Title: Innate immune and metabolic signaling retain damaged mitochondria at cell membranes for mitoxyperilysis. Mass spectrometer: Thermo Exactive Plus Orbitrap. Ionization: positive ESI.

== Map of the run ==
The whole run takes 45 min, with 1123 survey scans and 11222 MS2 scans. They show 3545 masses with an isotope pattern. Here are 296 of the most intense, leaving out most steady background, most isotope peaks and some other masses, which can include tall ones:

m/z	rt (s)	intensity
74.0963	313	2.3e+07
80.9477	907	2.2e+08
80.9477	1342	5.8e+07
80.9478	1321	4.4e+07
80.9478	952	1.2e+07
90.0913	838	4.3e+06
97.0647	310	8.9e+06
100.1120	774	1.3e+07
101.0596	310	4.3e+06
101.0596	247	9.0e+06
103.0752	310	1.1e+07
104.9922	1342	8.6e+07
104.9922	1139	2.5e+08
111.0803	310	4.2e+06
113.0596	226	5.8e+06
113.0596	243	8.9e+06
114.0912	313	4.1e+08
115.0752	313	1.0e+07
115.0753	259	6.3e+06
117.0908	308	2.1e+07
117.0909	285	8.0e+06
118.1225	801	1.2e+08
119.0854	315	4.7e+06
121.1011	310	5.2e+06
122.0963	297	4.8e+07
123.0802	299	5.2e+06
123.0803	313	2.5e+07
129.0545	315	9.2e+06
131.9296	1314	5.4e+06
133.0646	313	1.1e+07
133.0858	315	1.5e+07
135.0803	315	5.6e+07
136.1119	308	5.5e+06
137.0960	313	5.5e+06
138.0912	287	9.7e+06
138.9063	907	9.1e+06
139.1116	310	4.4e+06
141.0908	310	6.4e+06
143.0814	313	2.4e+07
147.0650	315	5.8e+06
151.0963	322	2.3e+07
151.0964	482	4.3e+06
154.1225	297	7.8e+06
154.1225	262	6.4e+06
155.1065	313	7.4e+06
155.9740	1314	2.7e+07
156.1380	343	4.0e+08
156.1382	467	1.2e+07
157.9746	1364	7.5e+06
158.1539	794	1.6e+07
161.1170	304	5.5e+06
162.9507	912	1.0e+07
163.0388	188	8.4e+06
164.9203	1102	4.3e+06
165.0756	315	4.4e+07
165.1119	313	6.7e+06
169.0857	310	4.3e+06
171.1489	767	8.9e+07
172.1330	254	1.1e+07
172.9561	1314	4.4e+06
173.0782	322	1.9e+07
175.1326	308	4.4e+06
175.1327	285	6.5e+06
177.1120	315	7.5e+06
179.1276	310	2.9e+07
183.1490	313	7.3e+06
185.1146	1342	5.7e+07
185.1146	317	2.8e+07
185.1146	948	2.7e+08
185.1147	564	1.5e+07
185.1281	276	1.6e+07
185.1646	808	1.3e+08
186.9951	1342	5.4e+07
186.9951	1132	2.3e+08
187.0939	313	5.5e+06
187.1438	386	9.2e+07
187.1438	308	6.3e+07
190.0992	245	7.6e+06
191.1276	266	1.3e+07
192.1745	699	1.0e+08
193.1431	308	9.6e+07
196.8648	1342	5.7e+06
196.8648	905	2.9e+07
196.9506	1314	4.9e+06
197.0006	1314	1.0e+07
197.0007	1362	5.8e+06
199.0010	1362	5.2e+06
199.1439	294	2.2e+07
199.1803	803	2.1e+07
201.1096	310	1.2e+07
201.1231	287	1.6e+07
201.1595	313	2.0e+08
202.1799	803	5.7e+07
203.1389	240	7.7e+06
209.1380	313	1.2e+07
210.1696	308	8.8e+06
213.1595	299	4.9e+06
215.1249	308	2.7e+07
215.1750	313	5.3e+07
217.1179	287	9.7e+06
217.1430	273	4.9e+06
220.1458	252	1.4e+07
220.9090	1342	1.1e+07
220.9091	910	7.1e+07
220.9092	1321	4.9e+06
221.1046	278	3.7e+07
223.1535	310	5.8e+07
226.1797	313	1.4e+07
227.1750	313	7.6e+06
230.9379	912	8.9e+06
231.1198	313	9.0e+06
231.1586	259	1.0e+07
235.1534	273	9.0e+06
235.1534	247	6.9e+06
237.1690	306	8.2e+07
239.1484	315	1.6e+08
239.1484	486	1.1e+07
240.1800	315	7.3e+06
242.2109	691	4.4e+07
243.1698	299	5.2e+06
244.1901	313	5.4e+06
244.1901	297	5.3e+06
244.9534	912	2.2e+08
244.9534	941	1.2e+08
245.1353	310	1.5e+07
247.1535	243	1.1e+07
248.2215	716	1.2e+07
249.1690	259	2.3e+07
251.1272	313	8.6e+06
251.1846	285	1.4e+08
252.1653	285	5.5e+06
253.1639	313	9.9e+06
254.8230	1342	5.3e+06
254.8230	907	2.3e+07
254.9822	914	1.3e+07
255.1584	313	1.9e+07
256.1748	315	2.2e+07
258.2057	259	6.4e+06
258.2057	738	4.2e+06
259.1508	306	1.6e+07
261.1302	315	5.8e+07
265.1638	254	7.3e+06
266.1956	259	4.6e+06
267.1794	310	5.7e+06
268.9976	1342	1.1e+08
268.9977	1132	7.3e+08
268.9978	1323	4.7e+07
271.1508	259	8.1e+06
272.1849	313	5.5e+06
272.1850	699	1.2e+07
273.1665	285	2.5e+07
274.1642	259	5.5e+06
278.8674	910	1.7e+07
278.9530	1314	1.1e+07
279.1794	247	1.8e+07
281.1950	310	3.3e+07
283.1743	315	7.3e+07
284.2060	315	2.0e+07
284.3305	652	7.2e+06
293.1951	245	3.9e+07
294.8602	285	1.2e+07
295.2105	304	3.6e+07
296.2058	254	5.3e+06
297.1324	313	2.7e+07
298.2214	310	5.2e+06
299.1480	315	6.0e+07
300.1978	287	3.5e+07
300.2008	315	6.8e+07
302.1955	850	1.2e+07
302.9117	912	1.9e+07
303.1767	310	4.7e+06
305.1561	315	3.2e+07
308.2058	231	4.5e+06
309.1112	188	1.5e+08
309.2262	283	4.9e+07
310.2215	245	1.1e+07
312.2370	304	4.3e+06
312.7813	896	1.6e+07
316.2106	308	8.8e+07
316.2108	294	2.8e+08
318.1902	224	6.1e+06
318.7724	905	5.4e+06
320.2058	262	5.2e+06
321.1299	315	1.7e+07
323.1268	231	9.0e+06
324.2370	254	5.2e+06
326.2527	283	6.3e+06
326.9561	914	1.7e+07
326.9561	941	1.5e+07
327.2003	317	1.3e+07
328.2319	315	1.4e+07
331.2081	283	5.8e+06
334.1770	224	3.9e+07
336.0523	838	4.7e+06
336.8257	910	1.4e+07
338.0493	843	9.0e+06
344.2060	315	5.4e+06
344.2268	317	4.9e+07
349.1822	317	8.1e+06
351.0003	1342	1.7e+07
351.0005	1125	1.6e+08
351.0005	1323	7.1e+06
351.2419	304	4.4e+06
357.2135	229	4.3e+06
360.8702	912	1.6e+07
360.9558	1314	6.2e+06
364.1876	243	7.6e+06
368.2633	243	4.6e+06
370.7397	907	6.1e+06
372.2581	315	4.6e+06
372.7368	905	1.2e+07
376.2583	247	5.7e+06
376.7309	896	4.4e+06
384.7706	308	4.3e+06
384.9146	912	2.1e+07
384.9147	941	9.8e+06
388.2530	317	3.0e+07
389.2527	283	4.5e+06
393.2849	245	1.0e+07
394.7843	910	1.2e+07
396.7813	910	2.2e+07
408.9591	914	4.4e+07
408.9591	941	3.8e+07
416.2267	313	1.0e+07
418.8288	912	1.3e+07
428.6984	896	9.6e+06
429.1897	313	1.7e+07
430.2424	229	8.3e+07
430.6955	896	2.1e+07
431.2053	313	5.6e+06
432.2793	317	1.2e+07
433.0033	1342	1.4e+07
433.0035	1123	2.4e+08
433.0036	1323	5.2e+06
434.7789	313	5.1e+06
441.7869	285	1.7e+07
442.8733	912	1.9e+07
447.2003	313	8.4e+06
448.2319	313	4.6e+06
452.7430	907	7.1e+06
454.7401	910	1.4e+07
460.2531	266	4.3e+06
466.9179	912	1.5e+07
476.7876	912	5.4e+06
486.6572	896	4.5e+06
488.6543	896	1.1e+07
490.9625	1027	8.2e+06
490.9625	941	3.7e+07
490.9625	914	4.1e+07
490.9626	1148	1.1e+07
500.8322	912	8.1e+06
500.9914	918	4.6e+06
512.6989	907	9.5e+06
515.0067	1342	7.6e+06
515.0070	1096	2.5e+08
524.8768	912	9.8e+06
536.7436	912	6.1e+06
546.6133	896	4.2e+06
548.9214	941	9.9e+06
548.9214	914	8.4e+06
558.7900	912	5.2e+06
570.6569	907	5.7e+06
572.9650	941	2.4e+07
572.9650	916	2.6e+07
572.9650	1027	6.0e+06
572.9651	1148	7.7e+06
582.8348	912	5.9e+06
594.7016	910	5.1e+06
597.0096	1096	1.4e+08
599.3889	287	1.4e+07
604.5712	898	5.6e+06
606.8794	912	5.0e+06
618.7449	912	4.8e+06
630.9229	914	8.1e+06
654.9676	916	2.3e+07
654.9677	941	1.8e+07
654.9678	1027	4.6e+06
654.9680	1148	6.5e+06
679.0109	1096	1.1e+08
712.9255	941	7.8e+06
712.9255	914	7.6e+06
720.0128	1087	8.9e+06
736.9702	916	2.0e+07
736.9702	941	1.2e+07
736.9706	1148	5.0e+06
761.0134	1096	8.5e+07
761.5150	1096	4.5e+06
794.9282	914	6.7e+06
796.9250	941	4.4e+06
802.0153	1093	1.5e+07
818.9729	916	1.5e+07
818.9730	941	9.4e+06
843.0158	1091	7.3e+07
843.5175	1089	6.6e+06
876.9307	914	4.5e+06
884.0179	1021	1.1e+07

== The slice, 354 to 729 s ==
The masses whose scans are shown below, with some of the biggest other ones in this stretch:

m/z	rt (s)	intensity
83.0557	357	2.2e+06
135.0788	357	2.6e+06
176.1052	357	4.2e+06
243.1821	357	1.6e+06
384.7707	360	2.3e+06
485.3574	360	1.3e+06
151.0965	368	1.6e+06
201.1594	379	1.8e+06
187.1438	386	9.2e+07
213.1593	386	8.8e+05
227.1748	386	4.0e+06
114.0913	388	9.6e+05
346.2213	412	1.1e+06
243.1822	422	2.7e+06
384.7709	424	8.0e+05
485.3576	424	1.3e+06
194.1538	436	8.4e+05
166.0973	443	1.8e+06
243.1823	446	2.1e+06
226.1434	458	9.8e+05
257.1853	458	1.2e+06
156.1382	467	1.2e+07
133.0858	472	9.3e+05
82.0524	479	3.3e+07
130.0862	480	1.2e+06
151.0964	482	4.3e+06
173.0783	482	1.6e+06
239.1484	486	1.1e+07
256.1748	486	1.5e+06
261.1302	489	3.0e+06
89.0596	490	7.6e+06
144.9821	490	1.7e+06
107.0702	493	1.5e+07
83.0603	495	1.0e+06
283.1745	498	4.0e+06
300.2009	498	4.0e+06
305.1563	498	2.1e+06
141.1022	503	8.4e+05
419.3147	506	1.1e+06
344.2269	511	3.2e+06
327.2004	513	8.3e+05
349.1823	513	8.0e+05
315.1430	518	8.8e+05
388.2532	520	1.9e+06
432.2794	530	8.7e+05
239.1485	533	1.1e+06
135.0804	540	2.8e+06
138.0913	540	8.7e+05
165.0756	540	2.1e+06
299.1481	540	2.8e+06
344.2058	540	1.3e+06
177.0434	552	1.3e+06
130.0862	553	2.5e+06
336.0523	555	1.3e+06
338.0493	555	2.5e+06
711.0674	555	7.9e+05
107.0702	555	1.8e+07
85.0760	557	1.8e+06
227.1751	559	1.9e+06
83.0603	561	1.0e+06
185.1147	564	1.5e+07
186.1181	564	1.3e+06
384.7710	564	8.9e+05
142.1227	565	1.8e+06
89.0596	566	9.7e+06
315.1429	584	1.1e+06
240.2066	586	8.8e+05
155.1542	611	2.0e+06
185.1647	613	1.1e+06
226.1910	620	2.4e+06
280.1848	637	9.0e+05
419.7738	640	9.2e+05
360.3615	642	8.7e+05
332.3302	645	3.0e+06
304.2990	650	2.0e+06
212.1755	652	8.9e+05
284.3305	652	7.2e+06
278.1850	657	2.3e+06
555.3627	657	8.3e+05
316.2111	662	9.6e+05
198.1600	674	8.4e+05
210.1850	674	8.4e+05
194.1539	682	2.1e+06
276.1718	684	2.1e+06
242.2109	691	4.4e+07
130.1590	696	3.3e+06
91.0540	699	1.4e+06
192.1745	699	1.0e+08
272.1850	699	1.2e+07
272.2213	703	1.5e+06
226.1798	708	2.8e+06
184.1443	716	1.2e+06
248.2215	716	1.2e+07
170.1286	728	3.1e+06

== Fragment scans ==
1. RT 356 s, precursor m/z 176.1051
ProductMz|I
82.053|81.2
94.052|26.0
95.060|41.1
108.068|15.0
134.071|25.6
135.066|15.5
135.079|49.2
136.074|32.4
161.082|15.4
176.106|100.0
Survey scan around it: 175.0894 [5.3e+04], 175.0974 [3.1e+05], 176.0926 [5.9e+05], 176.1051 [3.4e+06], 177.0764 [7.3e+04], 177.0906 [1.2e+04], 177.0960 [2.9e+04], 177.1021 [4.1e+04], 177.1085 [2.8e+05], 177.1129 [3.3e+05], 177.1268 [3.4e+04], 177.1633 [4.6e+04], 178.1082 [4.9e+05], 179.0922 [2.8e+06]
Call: Small ions: 161.082 C8H9N4+, 135.066 C6H7N4+, 134.071 C7H8N3+.

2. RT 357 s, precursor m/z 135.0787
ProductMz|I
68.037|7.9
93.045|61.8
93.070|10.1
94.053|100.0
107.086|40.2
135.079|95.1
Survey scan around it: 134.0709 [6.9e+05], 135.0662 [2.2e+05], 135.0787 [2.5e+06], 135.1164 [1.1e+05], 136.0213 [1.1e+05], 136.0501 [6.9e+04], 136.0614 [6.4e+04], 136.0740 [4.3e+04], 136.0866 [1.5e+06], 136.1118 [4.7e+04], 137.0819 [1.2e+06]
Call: Mass differences fit C2H2O to 93.070. Small ions: 107.086 C8H11+, 93.070 C7H9+, 93.045 C5H5N2+.

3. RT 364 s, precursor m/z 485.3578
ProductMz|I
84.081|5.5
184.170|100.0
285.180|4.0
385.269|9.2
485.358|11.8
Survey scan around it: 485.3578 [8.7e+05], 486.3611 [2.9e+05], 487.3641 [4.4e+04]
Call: Best ion formula, uncertain: C26H49N2O6+. (p = 0.50).
Chance of each structure for C26H48N2O6 [M+H]+: 0.16 CC1(C)CC(O)CC(C)(C)N1CCOC(=O)CCC(=O)OCCN1C(C)(C)CC(O)CC1(C)C (in silico) | 0.84 not listed
Peaks: 485.358 precursor | 385.269 C20H37N2O5+ (loss of C6H12O) | 285.180 C14H25N2O4+ | 184.170 C11H22NO+ | 84.081 C5H10N+

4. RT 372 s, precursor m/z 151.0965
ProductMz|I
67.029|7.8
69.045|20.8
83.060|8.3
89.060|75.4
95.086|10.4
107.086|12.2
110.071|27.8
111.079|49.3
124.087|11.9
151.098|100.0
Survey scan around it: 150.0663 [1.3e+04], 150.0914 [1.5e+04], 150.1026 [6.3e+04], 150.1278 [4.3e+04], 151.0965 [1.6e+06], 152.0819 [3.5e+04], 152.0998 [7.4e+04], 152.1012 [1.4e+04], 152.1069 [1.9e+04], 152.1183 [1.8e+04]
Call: Mass differences fit HCN to 124.087. Small ions: 124.087 C6H10N3+, 110.071 C5H8N3+, 89.060 C4H9O2+, 83.060 C4H7N2+, 69.045 C3H5N2+, 67.029 C3H3N2+. Possible markers: 110.071 (histidine immonium), 89.060 (polyethylene glycol unit).

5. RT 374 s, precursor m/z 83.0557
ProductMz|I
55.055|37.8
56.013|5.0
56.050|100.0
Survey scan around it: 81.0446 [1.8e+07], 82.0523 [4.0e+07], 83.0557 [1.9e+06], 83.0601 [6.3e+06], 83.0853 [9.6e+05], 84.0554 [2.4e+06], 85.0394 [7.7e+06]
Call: Unknown. The spectrum may be mixed.

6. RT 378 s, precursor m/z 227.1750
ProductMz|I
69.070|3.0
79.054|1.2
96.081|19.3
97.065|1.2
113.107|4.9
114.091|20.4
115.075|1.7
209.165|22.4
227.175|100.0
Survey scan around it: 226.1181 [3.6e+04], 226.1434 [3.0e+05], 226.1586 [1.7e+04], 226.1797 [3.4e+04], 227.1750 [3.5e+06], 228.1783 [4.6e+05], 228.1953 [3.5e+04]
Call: The ion is C12H23N2O2+. (p = 0.99).
Peaks: 227.175 precursor | 209.165 C12H21N2O+ (loss of H2O) | 115.075 C6H11O2+ (loss of C6H12N2) | 114.091 C6H12NO+ (loss of C6H11NO) | 113.107 C6H13N2+ (loss of C6H10O2) | 97.065 C6H9O+ (loss of C6H14N2O) | 96.081 C6H10N+ (loss of C6H13NO2) | 79.054 C6H7+ (loss of C6H16N2O2) | 69.070 C5H9+ (loss of C7H14N2O2)

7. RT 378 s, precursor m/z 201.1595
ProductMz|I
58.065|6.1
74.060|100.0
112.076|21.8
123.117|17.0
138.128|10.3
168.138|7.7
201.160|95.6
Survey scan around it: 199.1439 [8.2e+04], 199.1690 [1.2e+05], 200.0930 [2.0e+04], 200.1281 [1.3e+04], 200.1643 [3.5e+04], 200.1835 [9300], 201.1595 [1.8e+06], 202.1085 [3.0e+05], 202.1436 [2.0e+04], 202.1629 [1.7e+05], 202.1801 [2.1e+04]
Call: Tentatively N-(1-hydroxy-2,2,6,6-tetramethylpiperidin-4-yl)formamide, CC1(C)CC(NC=O)CC(C)(C)N1O or a related isomer (C10H20N2O2, [M+H]+). (p = 0.52).
Chance of each structure for C10H20N2O2 [M+H]+: 0.44 N-(1-hydroxy-2,2,6,6-tetramethylpiperidin-4-yl)formamide, CC1(C)CC(NC=O)CC(C)(C)N1O | 0.56 not listed
Peaks: 201.160 precursor | 138.128 C9H16N+ (loss of CH5NO2) | 123.117 C9H15+ (loss of CH6N2O2) | 112.076 C6H10NO+ (loss of C4H11NO) | 74.060 C3H8NO+ (loss of C7H13NO) | 58.065 C3H8N+ (loss of C7H13NO2)

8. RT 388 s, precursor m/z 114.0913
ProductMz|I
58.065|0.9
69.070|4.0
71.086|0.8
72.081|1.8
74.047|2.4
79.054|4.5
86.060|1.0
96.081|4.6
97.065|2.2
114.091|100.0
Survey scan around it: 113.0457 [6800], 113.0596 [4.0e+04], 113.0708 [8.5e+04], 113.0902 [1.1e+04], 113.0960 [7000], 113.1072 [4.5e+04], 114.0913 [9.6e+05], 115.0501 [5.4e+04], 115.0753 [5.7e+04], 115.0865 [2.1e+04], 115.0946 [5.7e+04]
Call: The ion is C6H12NO+. (p = 1.00).
Peaks: 114.091 precursor | 97.065 C6H9O+ (loss of NH3) | 96.081 C6H10N+ (loss of H2O) | 86.060 C4H8NO+ (loss of C2H4) | 79.054 C6H7+ (loss of H2O + NH3) | 72.081 C4H10N+ (loss of C2H2O) | 71.086 C5H11+ (loss of HNCO) | 69.070 C5H9+ (loss of CH3NO) | 58.065 C3H8N+ (loss of C3H4O)

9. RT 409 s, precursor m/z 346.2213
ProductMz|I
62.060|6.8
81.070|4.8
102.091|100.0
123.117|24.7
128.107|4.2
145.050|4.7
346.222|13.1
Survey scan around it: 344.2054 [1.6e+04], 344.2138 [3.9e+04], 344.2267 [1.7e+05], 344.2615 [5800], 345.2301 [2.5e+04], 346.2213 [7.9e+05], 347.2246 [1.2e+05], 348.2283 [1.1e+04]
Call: The ion is C17H32NO6+. (p = 0.99).
Peaks: 346.222 precursor | 145.050 C6H9O4+ | 128.107 C7H14NO+ | 123.117 C9H15+ | 102.091 C5H12NO+ | 81.070 C6H9+ | 62.060 C2H8NO+

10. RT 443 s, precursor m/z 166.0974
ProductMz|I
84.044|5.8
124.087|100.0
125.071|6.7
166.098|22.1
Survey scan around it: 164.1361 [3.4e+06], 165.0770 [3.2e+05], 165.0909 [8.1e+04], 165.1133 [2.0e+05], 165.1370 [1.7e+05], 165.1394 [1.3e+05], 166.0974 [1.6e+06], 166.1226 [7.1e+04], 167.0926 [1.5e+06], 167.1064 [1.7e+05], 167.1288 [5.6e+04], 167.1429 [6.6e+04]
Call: C8H12N3O+; most likely C8H11N3O as [M+H]+. No structure assigned. (p = 0.99). Likely class: Organonitrogen compounds.
Chance of each structure for C8H11N3O [M+H]+: 0.08 N-(2,5-dimethylpyrimidin-4-yl)acetamide, CC(=O)Nc1nc(C)ncc1C (in silico) | 0.06 N-(2,6-dimethylpyrimidin-4-yl)acetamide, CC(=O)Nc1cc(C)nc(C)n1 (in silico) | 0.06 N-(4,6-dimethylpyrimidin-2-yl)acetamide, CC(=O)Nc1nc(C)cc(C)n1 | 0.80 not listed
Peaks: 166.098 precursor | 125.071 C6H9N2O+ (loss of C2H3N) | 124.087 C6H10N3+ (loss of C2H2O) | 84.044 C4H6NO+ (loss of C4H6N2)

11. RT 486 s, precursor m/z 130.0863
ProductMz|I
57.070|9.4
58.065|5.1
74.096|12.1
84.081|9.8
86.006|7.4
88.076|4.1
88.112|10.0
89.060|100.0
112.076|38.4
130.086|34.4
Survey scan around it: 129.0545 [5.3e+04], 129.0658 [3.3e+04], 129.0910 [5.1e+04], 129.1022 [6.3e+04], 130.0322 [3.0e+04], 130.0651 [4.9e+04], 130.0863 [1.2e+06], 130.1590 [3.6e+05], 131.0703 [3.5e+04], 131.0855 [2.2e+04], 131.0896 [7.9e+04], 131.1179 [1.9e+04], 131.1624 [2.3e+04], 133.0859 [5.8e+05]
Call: The ion is C6H12NO2+. (p = 0.98).
Peaks: 130.086 precursor | 112.076 C6H10NO+ (loss of H2O) | 89.060 C4H9O2+ (loss of C2H3N) | 88.076 C4H10NO+ (loss of C2H2O) | 84.081 C5H10N+ (loss of CH2O2) | 74.096 C4H12N+ (loss of C2O2) | 58.065 C3H8N+ (loss of C3H4O2) | 57.070 C4H9+ (loss of C2H3NO2)

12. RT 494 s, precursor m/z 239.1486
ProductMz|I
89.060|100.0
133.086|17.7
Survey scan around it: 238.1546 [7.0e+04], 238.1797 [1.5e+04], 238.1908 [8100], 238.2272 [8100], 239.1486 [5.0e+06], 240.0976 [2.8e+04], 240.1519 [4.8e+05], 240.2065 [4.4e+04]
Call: [M+H]+ of C10H22O6, probably pentaethylene glycol, OCCOCCOCCOCCOCCO. (p = 0.89). Likely class: Organooxygen compounds.
Chance of each structure for C10H22O6 [M+H]+: 0.89 pentaethylene glycol, OCCOCCOCCOCCOCCO | 0.11 not listed
Peaks: 133.086 C6H13O3+ (loss of C4H10O3) | 89.060 C4H9O2+ (loss of C6H14O4)

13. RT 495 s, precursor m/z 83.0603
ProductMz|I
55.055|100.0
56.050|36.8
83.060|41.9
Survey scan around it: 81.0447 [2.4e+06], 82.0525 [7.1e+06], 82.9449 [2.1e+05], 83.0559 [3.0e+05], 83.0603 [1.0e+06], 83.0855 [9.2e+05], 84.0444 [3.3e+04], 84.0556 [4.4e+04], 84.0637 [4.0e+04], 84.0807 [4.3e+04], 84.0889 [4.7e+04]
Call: C4H7N2+; most likely C4H6N2 as [M+H]+. No structure assigned. The spectrum may be mixed.

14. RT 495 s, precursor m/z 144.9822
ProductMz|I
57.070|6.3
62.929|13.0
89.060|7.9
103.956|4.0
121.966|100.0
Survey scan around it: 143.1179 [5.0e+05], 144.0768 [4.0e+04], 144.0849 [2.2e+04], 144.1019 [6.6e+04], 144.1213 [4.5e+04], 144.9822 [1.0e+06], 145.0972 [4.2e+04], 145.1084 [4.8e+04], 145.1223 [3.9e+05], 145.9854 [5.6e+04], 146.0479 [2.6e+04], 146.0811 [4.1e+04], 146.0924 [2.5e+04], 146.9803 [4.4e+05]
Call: No annotation.

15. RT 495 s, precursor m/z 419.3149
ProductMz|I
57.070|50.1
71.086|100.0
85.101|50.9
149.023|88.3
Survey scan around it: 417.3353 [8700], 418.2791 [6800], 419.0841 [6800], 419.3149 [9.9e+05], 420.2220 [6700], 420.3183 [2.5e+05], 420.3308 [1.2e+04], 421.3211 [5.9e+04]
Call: Ranked ion formulas (unconfirmed): C26H43O4+, score 0.89. The first would be C26H42O4 as [M+H]+. If C26H43O4+: assigned ions: 149.023 C8H5O3+, 85.101 C6H13+, 71.086 C5H11+, 57.070 C4H9+.

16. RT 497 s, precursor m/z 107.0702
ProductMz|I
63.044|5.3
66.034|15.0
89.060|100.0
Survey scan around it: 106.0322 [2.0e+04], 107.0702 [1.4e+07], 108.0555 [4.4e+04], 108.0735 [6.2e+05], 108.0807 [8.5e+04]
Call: Tentatively Diethylene glycol, OCCOCCO or a related isomer (C4H10O3, [M+H]+). (p = 0.52). Likely class: Organooxygen compounds.
Chance of each structure for C4H10O3 [M+H]+: 0.46 Diethylene glycol, OCCOCCO | 0.54 not listed
Peaks: 89.060 C4H9O2+ (loss of H2O) | 63.044 C2H7O2+ (loss of C2H4O)

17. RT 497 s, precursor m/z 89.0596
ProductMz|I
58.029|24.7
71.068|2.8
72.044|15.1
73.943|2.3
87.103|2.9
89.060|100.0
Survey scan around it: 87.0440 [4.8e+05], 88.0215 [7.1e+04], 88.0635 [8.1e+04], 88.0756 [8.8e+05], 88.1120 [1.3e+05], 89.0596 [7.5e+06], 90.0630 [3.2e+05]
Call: Small ions: 58.029 C2H4NO+.

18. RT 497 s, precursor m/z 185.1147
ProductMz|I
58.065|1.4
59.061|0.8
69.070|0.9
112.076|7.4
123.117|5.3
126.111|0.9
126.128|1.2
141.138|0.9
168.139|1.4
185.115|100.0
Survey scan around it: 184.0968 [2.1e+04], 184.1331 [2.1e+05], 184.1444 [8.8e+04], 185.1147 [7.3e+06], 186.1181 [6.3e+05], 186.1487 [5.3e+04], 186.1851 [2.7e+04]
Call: Small ions: 112.076 C6H10NO+.

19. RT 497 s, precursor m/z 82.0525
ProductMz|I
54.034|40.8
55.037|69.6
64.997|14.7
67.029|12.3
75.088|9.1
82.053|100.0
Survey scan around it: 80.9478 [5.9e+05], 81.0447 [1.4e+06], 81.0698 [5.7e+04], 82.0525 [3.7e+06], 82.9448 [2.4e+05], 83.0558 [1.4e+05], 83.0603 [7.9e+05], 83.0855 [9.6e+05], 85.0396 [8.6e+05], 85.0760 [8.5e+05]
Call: Small ions: 67.029 C3H3N2+, 54.034 C3H4N+.

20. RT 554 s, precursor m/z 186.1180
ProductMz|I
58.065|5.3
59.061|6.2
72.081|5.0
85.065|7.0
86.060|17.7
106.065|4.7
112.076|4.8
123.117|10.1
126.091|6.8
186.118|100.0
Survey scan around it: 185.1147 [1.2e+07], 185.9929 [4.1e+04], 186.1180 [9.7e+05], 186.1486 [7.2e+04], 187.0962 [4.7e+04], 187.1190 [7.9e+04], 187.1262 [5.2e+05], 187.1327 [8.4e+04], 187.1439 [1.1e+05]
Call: Small ions: 123.117 C9H15+.

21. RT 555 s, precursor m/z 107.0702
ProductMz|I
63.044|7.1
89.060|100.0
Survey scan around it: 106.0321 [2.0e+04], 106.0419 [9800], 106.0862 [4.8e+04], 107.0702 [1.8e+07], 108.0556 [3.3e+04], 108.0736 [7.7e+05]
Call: Tentatively Diethylene glycol, OCCOCCO or a related isomer (C4H10O3, [M+H]+). (p = 0.52). Likely class: Organooxygen compounds.
Chance of each structure for C4H10O3 [M+H]+: 0.47 Diethylene glycol, OCCOCCO | 0.53 not listed
Peaks: 89.060 C4H9O2+ (loss of H2O) | 63.044 C2H7O2+ (loss of C2H4O)

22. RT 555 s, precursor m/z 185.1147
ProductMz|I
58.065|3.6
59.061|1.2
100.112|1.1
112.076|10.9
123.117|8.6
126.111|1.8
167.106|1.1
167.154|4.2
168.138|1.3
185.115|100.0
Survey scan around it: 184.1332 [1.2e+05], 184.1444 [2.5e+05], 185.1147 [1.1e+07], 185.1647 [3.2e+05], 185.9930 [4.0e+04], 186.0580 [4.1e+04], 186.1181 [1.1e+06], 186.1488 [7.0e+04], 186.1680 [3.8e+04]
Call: Mass differences fit H2O to 167.106. Small ions: 112.076 C6H10NO+.

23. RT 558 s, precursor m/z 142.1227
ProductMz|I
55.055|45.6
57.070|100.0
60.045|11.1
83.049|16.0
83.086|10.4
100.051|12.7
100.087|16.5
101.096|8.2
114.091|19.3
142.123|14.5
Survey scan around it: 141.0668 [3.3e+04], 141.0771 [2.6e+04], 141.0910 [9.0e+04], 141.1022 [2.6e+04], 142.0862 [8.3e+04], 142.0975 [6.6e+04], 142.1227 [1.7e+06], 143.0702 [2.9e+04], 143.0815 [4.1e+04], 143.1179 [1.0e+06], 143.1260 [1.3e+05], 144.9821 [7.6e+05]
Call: Best ion formula, uncertain: C8H16NO+. (p = 0.80).
Peaks: 142.123 precursor | 114.091 C6H12NO+ (loss of C2H4) | 101.096 C6H13O+ (loss of C2H3N) | 83.086 C6H11+ (loss of C2H5NO) | 83.049 C5H7O+ (loss of C3H9N) | 60.045 C2H6NO+ (loss of C6H10) | 57.070 C4H9+ (loss of C4H7NO) | 55.055 C4H7+ (loss of C4H9NO)

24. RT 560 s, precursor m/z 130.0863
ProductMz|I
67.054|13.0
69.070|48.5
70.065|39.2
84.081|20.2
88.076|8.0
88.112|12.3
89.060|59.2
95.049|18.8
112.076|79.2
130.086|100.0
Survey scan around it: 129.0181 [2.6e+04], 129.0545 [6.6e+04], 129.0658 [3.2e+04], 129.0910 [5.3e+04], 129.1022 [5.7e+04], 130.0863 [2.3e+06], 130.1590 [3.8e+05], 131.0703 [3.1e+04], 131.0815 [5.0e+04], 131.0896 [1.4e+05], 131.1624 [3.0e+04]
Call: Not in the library, but it fragments like Mevalolactone (CC1(O)CCOC(=O)C1) offset by -0.9840 = +HN -O. Likely C6H11NO2, observed as [M+H]+. The link is tentative.
Peaks: 130.086 precursor | 112.076 C6H10NO+ (loss of H2O) | 95.049 C6H7O+ (loss of H2O + NH3) | 89.060 C4H9O2+ (loss of C2H3N) | 88.076 C4H10NO+ (loss of C2H2O) | 70.065 C4H8N+ (loss of C2H4O2) | 69.070 C5H9+ (loss of CH3NO2) | 67.054 C5H7+ (loss of CH5NO2)

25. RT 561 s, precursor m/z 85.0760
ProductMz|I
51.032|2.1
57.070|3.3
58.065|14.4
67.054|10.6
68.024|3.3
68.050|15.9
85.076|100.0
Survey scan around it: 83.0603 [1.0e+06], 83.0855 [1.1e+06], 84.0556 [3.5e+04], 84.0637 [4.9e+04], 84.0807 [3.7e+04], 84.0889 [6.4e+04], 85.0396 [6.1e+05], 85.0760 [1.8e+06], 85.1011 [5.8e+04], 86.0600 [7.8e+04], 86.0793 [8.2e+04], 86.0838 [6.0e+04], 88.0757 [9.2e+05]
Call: The ion is C4H9N2+. (p = 1.00).
Peaks: 85.076 precursor | 68.050 C4H6N+ (loss of NH3) | 58.065 C3H8N+ (loss of HCN)

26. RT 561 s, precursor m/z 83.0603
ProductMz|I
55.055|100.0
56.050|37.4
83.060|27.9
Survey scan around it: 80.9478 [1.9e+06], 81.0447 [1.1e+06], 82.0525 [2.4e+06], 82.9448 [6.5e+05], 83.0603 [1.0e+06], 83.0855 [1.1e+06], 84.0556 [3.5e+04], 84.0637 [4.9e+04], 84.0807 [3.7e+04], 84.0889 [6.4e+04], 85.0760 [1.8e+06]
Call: C4H7N2+; most likely C4H6N2 as [M+H]+. No structure assigned. The spectrum may be mixed.

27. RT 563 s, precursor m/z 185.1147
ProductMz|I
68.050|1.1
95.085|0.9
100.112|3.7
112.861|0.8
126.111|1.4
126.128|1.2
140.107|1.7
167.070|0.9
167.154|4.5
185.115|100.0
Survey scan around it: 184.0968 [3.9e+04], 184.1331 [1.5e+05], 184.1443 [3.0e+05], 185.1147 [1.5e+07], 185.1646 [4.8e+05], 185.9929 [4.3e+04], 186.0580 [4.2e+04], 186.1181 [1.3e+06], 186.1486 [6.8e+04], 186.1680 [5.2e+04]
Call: Small ions: 140.107 C8H14NO+.

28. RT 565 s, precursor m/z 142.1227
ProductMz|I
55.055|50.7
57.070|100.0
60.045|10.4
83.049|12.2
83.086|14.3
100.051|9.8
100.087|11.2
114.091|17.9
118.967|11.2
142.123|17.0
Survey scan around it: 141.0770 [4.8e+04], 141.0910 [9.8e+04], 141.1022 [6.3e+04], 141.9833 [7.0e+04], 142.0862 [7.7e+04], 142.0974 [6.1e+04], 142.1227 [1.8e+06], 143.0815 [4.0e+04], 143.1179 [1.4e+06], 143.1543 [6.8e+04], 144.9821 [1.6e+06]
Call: Best ion formula, uncertain: C8H16NO+. (p = 0.80).
Peaks: 142.123 precursor | 114.091 C6H12NO+ (loss of C2H4) | 83.086 C6H11+ (loss of C2H5NO) | 83.049 C5H7O+ (loss of C3H9N) | 60.045 C2H6NO+ (loss of C6H10) | 57.070 C4H9+ (loss of C4H7NO) | 55.055 C4H7+ (loss of C4H9NO)

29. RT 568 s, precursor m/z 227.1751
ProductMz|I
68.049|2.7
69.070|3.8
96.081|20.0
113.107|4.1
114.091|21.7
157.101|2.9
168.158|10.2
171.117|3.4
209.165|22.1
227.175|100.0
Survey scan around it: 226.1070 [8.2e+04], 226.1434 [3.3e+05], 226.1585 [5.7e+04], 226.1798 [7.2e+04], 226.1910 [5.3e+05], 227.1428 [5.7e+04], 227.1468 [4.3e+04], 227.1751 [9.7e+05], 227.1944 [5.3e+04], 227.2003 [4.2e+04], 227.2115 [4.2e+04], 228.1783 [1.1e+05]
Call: The ion is C12H23N2O2+. (p = 0.99).
Peaks: 227.175 precursor | 209.165 C12H21N2O+ (loss of H2O) | 114.091 C6H12NO+ (loss of C6H11NO) | 113.107 C6H13N2+ (loss of C6H10O2) | 96.081 C6H10N+ (loss of C6H13NO2) | 69.070 C5H9+ (loss of C7H14N2O2) | 68.049 C4H6N+ (loss of C8H17NO2)

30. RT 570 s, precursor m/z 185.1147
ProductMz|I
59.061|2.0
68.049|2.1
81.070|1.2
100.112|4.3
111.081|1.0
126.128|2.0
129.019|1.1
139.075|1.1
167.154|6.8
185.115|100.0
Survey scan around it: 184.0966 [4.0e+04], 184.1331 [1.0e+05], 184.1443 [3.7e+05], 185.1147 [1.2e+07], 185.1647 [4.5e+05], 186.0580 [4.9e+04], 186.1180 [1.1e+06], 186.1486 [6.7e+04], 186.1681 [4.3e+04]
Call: Small ions: 111.081 C7H11O+.

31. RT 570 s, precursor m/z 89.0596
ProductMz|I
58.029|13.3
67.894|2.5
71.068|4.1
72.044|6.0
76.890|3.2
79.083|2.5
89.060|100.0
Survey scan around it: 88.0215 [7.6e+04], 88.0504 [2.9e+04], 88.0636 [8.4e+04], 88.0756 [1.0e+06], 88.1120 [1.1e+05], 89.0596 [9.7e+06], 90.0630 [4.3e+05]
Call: Small ions: 58.029 C2H4NO+.

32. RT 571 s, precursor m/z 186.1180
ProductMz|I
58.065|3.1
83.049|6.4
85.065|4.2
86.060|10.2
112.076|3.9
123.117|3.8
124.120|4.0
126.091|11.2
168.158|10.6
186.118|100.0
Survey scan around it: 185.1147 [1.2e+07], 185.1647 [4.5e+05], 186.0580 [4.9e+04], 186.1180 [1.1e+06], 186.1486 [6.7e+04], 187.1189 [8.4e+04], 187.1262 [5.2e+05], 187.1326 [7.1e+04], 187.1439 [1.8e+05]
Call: Small ions: 123.117 C9H15+.

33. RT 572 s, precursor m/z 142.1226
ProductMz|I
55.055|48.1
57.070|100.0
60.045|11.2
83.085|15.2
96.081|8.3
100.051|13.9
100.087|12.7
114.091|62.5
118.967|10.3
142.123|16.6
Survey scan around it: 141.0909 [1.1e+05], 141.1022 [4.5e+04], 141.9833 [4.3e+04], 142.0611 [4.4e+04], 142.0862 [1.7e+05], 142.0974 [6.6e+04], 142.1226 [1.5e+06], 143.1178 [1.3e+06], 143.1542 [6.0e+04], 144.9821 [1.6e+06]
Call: Best ion formula, uncertain: C8H16NO+. (p = 0.80).
Peaks: 142.123 precursor | 114.091 C6H12NO+ (loss of C2H4) | 96.081 C6H10N+ (loss of C2H6O) | 83.085 C6H11+ (loss of C2H5NO) | 60.045 C2H6NO+ (loss of C6H10) | 57.070 C4H9+ (loss of C4H7NO) | 55.055 C4H7+ (loss of C4H9NO)

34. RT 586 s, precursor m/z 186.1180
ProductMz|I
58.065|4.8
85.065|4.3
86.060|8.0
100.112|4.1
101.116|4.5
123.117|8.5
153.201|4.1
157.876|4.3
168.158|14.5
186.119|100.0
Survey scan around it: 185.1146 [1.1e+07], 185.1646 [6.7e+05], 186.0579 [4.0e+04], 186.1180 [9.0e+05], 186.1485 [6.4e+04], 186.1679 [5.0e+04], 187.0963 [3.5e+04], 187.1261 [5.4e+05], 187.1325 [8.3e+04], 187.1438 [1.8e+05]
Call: Small ions: 123.117 C9H15+.

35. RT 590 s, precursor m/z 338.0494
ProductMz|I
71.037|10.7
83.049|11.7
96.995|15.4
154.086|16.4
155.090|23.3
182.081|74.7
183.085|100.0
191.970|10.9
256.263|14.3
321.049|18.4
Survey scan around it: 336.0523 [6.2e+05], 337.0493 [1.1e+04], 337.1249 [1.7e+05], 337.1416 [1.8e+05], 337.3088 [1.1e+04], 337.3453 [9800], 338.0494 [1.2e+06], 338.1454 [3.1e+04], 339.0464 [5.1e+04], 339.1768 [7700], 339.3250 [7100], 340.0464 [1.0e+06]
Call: Small ions: 154.086 C8H12NO2+, 83.049 C5H7O+.

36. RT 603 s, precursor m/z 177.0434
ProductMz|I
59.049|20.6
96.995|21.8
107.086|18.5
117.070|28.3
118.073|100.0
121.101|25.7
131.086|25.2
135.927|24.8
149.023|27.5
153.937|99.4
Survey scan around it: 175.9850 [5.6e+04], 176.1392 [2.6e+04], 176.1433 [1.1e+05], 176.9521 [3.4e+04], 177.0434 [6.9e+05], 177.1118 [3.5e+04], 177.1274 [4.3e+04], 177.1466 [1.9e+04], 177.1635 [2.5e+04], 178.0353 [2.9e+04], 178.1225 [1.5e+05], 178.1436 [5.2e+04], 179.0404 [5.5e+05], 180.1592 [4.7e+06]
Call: Small ions: 59.049 C3H7O+.

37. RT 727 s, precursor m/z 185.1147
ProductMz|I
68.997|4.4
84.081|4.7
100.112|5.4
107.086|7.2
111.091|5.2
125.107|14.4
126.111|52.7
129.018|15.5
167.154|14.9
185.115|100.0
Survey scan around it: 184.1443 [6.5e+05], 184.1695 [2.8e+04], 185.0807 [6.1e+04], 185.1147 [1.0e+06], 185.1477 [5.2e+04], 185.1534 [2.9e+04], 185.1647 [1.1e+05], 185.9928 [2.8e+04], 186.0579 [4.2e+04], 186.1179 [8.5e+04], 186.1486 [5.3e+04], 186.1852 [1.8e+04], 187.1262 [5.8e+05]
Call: Small ions: 125.107 C7H13N2+, 111.091 C6H11N2+.

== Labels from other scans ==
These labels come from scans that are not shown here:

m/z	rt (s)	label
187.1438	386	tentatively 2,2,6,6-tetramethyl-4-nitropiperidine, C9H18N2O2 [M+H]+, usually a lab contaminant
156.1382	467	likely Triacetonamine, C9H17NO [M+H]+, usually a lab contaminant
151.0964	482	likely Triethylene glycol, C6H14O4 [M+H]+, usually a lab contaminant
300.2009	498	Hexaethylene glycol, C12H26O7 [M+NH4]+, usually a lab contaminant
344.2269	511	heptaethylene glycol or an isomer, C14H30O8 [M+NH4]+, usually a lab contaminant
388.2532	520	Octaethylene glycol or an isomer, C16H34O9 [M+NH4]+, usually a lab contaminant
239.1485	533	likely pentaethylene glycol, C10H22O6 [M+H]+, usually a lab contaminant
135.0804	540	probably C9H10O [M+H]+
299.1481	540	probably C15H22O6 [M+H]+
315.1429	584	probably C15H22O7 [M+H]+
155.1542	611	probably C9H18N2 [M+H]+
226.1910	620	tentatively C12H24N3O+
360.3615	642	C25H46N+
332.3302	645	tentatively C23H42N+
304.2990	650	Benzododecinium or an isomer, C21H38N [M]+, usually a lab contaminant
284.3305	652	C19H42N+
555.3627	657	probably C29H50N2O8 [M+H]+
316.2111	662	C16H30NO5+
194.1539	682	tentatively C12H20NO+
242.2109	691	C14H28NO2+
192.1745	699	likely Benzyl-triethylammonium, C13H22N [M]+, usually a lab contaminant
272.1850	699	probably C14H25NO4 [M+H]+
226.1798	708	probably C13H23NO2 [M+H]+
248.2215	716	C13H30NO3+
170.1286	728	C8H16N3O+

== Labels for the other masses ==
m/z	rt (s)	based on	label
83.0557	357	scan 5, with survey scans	probably an isotope peak of 82.0524
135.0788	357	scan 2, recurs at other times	unassigned (perhaps background, or a peak's tail)
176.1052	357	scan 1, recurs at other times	unassigned (perhaps background, or a peak's tail)
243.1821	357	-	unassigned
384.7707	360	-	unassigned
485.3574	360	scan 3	tentatively C26H49N2O6+
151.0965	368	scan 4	unassigned
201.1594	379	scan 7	tentatively N-(1-hydroxy-2,2,6,6-tetramethylpiperidin-4-yl)formamide or an isomer, C10H20N2O2 [M+H]+, usually a lab contaminant
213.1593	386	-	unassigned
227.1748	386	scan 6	C12H23N2O2+
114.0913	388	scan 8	C6H12NO+
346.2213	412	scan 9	C17H32NO6+
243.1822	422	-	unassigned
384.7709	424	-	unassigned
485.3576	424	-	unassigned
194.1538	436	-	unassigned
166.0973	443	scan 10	probably C8H11N3O [M+H]+
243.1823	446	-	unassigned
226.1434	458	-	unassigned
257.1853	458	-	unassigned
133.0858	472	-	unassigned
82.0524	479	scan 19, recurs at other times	unassigned (perhaps background, or a peak's tail)
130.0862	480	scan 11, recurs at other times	C6H12NO2+ (perhaps background, or a peak's tail)
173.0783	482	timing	probably [M+Na]+ of the molecule that gives 151.0964 (likely Triethylene glycol), usually a lab contaminant
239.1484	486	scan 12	likely pentaethylene glycol, C10H22O6 [M+H]+, usually a lab contaminant
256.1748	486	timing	probably [M+NH4]+ of the molecule that gives 239.1484 (likely pentaethylene glycol), usually a lab contaminant
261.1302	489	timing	probably [M+Na]+ of the molecule that gives 239.1484 (likely pentaethylene glycol), usually a lab contaminant
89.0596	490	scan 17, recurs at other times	unassigned (perhaps background, or a peak's tail)
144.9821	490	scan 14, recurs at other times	unassigned (perhaps background, or a peak's tail)
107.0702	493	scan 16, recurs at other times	tentatively Diethylene glycol or an isomer, C4H10O3 [M+H]+, usually a lab contaminant (perhaps background, or a peak's tail)
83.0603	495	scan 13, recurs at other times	probably C4H6N2 [M+H]+ (the spectrum may be mixed) (perhaps background, or a peak's tail)
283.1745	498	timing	probably [M+H]+ of the molecule that gives 300.2009 (Hexaethylene glycol), usually a lab contaminant
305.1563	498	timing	probably [M+Na]+ of the molecule that gives 300.2009 (Hexaethylene glycol), usually a lab contaminant
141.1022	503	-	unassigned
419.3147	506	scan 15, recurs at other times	unassigned (perhaps background, or a peak's tail)
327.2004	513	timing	probably [M+H]+ of the molecule that gives 344.2269 (heptaethylene glycol or an isomer), usually a lab contaminant
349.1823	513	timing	probably [M+Na]+ of the molecule that gives 344.2269 (heptaethylene glycol or an isomer), usually a lab contaminant
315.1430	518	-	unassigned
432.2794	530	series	likely a PEG-type polymer or detergent, one of a series with steps of C2H4O
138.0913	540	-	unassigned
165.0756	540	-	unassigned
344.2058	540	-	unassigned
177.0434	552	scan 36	unassigned
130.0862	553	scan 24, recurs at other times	probably C6H11NO2 [M+H]+ (perhaps background, or a peak's tail)
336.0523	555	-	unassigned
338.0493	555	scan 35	unassigned
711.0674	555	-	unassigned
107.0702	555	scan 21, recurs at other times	tentatively Diethylene glycol or an isomer, C4H10O3 [M+H]+, usually a lab contaminant (perhaps background, or a peak's tail)
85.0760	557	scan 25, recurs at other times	C4H9N2+ (perhaps background, or a peak's tail)
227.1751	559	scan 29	C12H23N2O2+
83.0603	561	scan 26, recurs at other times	probably C4H6N2 [M+H]+ (the spectrum may be mixed) (perhaps background, or a peak's tail)
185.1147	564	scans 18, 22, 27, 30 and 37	unassigned
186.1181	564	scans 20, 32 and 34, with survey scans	probably an isotope peak of 185.1147
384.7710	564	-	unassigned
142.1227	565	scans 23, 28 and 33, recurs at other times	tentatively C8H16NO+ (perhaps background, or a peak's tail)
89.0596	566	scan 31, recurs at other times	unassigned (perhaps background, or a peak's tail)
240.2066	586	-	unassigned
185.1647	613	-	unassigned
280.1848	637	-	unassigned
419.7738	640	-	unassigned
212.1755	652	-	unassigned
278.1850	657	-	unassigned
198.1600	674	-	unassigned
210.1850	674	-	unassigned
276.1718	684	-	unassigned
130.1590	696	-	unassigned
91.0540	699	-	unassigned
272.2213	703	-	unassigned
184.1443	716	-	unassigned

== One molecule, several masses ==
- At 482 s, 2 masses probably come from one molecule, likely Triethylene glycol (C6H14O4), usually a lab contaminant: 151.0964 [M+H]+ and 173.0783 [M+Na]+.
- At 486 s, 3 masses probably come from one molecule, likely pentaethylene glycol (C10H22O6), usually a lab contaminant: 239.1484 [M+H]+, 261.1302 [M+Na]+ and 256.1748 [M+NH4]+.
- At 498 s, 3 masses probably come from one molecule, Hexaethylene glycol (C12H26O7), usually a lab contaminant: 300.2009 [M+NH4]+, 283.1745 [M+H]+ and 305.1563 [M+Na]+.
- At 511 s, 3 masses probably come from one molecule, heptaethylene glycol or an isomer (C14H30O8), usually a lab contaminant: 344.2269 [M+NH4]+, 327.2004 [M+H]+ and 349.1823 [M+Na]+.